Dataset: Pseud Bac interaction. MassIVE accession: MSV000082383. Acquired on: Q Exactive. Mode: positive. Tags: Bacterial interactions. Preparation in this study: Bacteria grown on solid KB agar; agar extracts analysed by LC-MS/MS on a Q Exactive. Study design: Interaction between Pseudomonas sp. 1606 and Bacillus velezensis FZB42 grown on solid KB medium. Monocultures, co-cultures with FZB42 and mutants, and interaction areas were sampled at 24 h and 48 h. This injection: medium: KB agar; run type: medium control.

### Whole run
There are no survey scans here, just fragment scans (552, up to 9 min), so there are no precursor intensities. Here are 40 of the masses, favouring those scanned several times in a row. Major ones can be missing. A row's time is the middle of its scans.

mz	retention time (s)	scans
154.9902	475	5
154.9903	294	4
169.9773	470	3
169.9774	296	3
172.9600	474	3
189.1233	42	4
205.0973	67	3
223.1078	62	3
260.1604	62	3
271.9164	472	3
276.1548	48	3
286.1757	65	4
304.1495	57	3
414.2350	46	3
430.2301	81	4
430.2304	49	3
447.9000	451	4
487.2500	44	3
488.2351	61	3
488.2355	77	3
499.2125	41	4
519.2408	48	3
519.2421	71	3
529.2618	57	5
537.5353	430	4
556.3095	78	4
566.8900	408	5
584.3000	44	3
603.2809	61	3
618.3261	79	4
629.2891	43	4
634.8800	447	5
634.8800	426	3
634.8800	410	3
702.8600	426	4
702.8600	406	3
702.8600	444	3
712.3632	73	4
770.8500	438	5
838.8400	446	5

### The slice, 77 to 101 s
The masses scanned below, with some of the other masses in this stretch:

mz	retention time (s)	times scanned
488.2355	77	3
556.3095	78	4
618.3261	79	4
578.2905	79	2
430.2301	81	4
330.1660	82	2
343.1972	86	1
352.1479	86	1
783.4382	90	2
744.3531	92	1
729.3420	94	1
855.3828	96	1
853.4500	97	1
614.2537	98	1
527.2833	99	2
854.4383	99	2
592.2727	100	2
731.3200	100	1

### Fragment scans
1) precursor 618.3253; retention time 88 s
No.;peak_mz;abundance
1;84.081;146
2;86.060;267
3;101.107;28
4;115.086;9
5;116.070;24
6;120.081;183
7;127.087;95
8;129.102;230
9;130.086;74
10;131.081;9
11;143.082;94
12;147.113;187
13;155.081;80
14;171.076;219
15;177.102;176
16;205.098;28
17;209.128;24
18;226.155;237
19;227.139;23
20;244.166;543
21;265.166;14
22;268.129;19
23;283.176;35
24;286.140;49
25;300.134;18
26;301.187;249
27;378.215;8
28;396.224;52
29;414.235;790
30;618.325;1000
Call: [M+H]+ of C29H43N7O8; probably NCCCCC(NC(=O)C1CCCN1C(=O)CNC(=O)C1CC(O)CN1C(=O)C(Cc1ccccc1)NC(=O)CN)C(=O)O or a near isomer. Class: Carboxylic acids and derivatives.
Peak assignments: m/z 84.081 C5H10N+ | m/z 86.060 C4H8NO+ | m/z 120.081 C8H10N+ | m/z 127.087 C6H11N2O+ | m/z 129.102 C6H13N2O+ | m/z 130.086 C6H12NO2+ | m/z 143.082 C6H11N2O2+ | m/z 147.113 C6H15N2O2+ | m/z 155.081 C7H11N2O2+ | m/z 171.076 C7H11N2O3+ | m/z 177.102 C10H13N2O+ | m/z 226.155 C11H20N3O2+ | m/z 244.166 C11H22N3O3+ | m/z 301.187 C13H25N4O4+ | m/z 396.224 C18H30N5O5+ | m/z 414.235 C18H32N5O6+ | m/z 618.325 precursor

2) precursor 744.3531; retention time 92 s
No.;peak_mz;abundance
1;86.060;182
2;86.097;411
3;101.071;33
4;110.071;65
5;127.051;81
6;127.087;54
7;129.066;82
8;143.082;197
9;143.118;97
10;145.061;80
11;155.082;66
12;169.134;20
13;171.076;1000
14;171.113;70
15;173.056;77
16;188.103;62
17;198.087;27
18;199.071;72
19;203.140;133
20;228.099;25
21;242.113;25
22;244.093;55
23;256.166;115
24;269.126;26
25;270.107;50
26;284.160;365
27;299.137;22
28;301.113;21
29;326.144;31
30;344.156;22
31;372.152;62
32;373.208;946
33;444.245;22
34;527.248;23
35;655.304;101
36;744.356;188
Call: Best ion formula, uncertain: C30H50N9O13+.
Peak assignments: m/z 86.060 C4H8NO+ | m/z 86.097 C5H12N+ | m/z 110.071 C5H8N3+ | m/z 127.051 C5H7N2O2+ | m/z 127.087 C6H11N2O+ | m/z 129.066 C5H9N2O2+ | m/z 143.082 C6H11N2O2+ | m/z 143.118 C7H15N2O+ | m/z 145.061 C5H9N2O3+ | m/z 155.082 C7H11N2O2+ | m/z 171.076 C7H11N2O3+ | m/z 171.113 C8H15N2O2+ | m/z 173.056 C6H9N2O4+ | m/z 188.103 C7H14N3O3+ | m/z 199.071 C8H11N2O4+ | m/z 203.140 C9H19N2O3+ | m/z 256.166 C12H22N3O3+ | m/z 284.160 C13H22N3O4+ | m/z 655.304 C27H43N8O11+ (loss of C3H7NO2) | m/z 744.356 precursor

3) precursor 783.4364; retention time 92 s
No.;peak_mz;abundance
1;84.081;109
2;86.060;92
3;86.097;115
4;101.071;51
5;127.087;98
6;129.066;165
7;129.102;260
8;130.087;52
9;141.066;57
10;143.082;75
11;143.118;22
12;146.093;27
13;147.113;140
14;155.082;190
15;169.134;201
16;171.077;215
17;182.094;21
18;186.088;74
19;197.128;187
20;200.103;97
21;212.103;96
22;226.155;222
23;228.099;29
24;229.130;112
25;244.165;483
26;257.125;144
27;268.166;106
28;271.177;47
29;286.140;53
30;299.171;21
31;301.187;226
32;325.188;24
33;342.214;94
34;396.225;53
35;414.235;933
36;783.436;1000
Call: Best ion formula, uncertain: C34H59N10O11+.
Peak assignments: m/z 84.081 C5H10N+ | m/z 86.060 C4H8NO+ | m/z 86.097 C5H12N+ | m/z 101.071 C4H9N2O+ | m/z 127.087 C6H11N2O+ | m/z 129.066 C5H9N2O2+ | m/z 129.102 C6H13N2O+ | m/z 130.087 C6H12NO2+ | m/z 141.066 C6H9N2O2+ | m/z 143.082 C6H11N2O2+ | m/z 147.113 C6H15N2O2+ | m/z 155.082 C7H11N2O2+ | m/z 169.134 C9H17N2O+ | m/z 171.077 C7H11N2O3+ | m/z 186.088 C7H12N3O3+ | m/z 197.128 C10H17N2O2+ | m/z 200.103 C8H14N3O3+ | m/z 212.103 C9H14N3O3+ | m/z 226.155 C11H20N3O2+ | m/z 229.130 C9H17N4O3+ | m/z 244.165 C11H22N3O3+ | m/z 268.166 C13H22N3O3+ | m/z 271.177 C12H23N4O3+ | m/z 783.436 precursor

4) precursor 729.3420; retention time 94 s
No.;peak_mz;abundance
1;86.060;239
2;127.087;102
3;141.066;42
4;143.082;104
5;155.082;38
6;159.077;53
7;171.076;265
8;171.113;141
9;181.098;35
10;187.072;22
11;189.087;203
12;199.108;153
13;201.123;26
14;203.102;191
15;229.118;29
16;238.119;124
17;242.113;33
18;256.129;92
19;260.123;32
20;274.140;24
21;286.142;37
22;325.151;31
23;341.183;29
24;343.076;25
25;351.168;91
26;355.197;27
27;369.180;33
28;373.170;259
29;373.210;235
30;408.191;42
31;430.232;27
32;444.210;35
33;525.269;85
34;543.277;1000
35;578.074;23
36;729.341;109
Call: Likely formula C30H48N8O13 ([M+H]+, ion C30H49N8O13+). A better scan would help confirm this.
Peak assignments: m/z 86.060 C4H8NO+ | m/z 127.087 C6H11N2O+ | m/z 141.066 C6H9N2O2+ | m/z 143.082 C6H11N2O2+ | m/z 159.077 C6H11N2O3+ | m/z 171.076 C7H11N2O3+ | m/z 171.113 C8H15N2O2+ | m/z 189.087 C7H13N2O4+ | m/z 199.108 C9H15N2O3+ | m/z 203.102 C8H15N2O4+ | m/z 238.119 C11H16N3O3+ | m/z 729.341 precursor

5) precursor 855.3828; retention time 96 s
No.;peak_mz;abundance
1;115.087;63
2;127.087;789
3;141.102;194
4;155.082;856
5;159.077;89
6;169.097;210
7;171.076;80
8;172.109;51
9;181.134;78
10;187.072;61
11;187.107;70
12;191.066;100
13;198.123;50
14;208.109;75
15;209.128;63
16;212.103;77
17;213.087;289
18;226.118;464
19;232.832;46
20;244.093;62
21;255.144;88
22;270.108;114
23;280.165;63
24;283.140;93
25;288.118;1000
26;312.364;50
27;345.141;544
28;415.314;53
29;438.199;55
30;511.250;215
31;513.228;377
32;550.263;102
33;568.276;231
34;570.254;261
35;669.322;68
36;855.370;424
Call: By mass alone: 171.076 C7H11N2O3+, 155.082 C7H11N2O2+, 115.087 C5H11N2O+.

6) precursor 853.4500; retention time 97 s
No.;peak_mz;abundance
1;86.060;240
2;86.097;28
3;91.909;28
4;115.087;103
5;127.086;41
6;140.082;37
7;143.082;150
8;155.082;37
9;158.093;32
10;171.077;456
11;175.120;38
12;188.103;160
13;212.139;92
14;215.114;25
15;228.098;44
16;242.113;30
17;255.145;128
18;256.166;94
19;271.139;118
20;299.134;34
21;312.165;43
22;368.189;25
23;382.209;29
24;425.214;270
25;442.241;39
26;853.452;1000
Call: Best ion formula, uncertain: C36H61N12O12+.
Peak assignments: m/z 86.060 C4H8NO+ | m/z 86.097 C5H12N+ | m/z 115.087 C5H11N2O+ | m/z 127.086 C6H11N2O+ | m/z 140.082 C6H10N3O+ | m/z 143.082 C6H11N2O2+ | m/z 155.082 C7H11N2O2+ | m/z 158.093 C6H12N3O2+ | m/z 171.077 C7H11N2O3+ | m/z 175.120 C6H15N4O2+ | m/z 188.103 C7H14N3O3+ | m/z 212.139 C10H18N3O2+ | m/z 215.114 C8H15N4O3+ | m/z 256.166 C12H22N3O3+ | m/z 853.452 precursor

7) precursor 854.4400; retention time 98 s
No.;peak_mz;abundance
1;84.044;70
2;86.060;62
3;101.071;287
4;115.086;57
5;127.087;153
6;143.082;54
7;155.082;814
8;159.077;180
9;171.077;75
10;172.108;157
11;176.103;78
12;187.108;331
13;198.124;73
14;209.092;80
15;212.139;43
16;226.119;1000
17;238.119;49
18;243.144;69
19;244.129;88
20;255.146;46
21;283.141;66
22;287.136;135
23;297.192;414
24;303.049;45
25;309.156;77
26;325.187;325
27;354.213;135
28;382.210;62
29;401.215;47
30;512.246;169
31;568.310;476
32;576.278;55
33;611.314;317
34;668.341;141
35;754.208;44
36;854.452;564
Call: By mass alone: 127.087 C6H11N2O+, 115.086 C5H11N2O+, 101.071 C4H9N2O+, 86.060 C4H8NO+, 84.044 C4H6NO+.

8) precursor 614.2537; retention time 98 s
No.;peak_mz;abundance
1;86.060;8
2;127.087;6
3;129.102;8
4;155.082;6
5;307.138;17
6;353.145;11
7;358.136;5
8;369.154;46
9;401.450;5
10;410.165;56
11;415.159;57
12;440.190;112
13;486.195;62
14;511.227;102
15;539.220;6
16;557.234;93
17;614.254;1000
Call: Likely formula C26H37N7O9 ([M+Na]+, ion C26H37N7NaO9+).
Chance of each structure for C26H37N7O9 [M+Na]+: CC(NC(=O)CNC(=O)C1CC(O)CN1C(=O)C(Cc1ccccc1)NC(=O)CN)C(=O)NC(C)C(=O)NCC(=O)O (in silico), p=0.13 | not listed, p=0.87
Peak assignments: m/z 86.060 C4H8NO+ | m/z 127.087 C6H11N2O+ | m/z 129.102 C6H13N2O+ | m/z 155.082 C7H11N2O2+ | m/z 539.220 C24H32N6NaO7+ (loss of C2H5NO2) | m/z 614.254 precursor

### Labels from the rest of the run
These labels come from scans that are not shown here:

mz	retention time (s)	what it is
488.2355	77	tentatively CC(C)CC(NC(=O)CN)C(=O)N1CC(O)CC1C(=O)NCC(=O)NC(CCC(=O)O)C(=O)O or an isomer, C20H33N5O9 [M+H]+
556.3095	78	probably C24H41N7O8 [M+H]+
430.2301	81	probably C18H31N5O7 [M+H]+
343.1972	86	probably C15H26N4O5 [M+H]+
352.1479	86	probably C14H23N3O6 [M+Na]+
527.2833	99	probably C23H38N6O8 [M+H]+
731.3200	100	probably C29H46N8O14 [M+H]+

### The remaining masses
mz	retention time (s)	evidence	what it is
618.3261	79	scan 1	likely NCCCCC(NC(=O)C1CCCN1C(=O)CNC(=O)C1CC(O)CN1C(=O)C(Cc1ccccc1)NC(=O)CN)C(=O)O or an isomer, C29H43N7O8 [M+H]+
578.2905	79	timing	probably [M+Na]+ of the molecule that gives 556.3095 (C24H41N7O8)
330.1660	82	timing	probably [M+H]+ of the molecule that gives 352.1479 (C14H23N3O6)
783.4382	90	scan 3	tentatively C34H59N10O11+
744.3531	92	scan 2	tentatively C30H50N9O13+
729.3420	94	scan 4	probably C30H48N8O13 [M+H]+
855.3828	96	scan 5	no label
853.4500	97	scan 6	tentatively C36H61N12O12+
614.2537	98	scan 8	probably C26H37N7O9 [M+Na]+
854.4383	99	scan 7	no label
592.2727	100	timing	probably [M+H]+ of the molecule that gives 614.2537 (C26H37N7O9)

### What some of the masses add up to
- At 78 s, 2 masses probably come from one molecule, C24H41N7O8: 556.3095 [M+H]+ and 578.2905 [M+Na]+.
- At 86 s, 2 masses probably come from one molecule, C14H23N3O6: 352.1479 [M+Na]+ and 330.1660 [M+H]+.
- At 98 s, 2 masses probably come from one molecule, C26H37N7O9: 614.2537 [M+Na]+ and 592.2727 [M+H]+.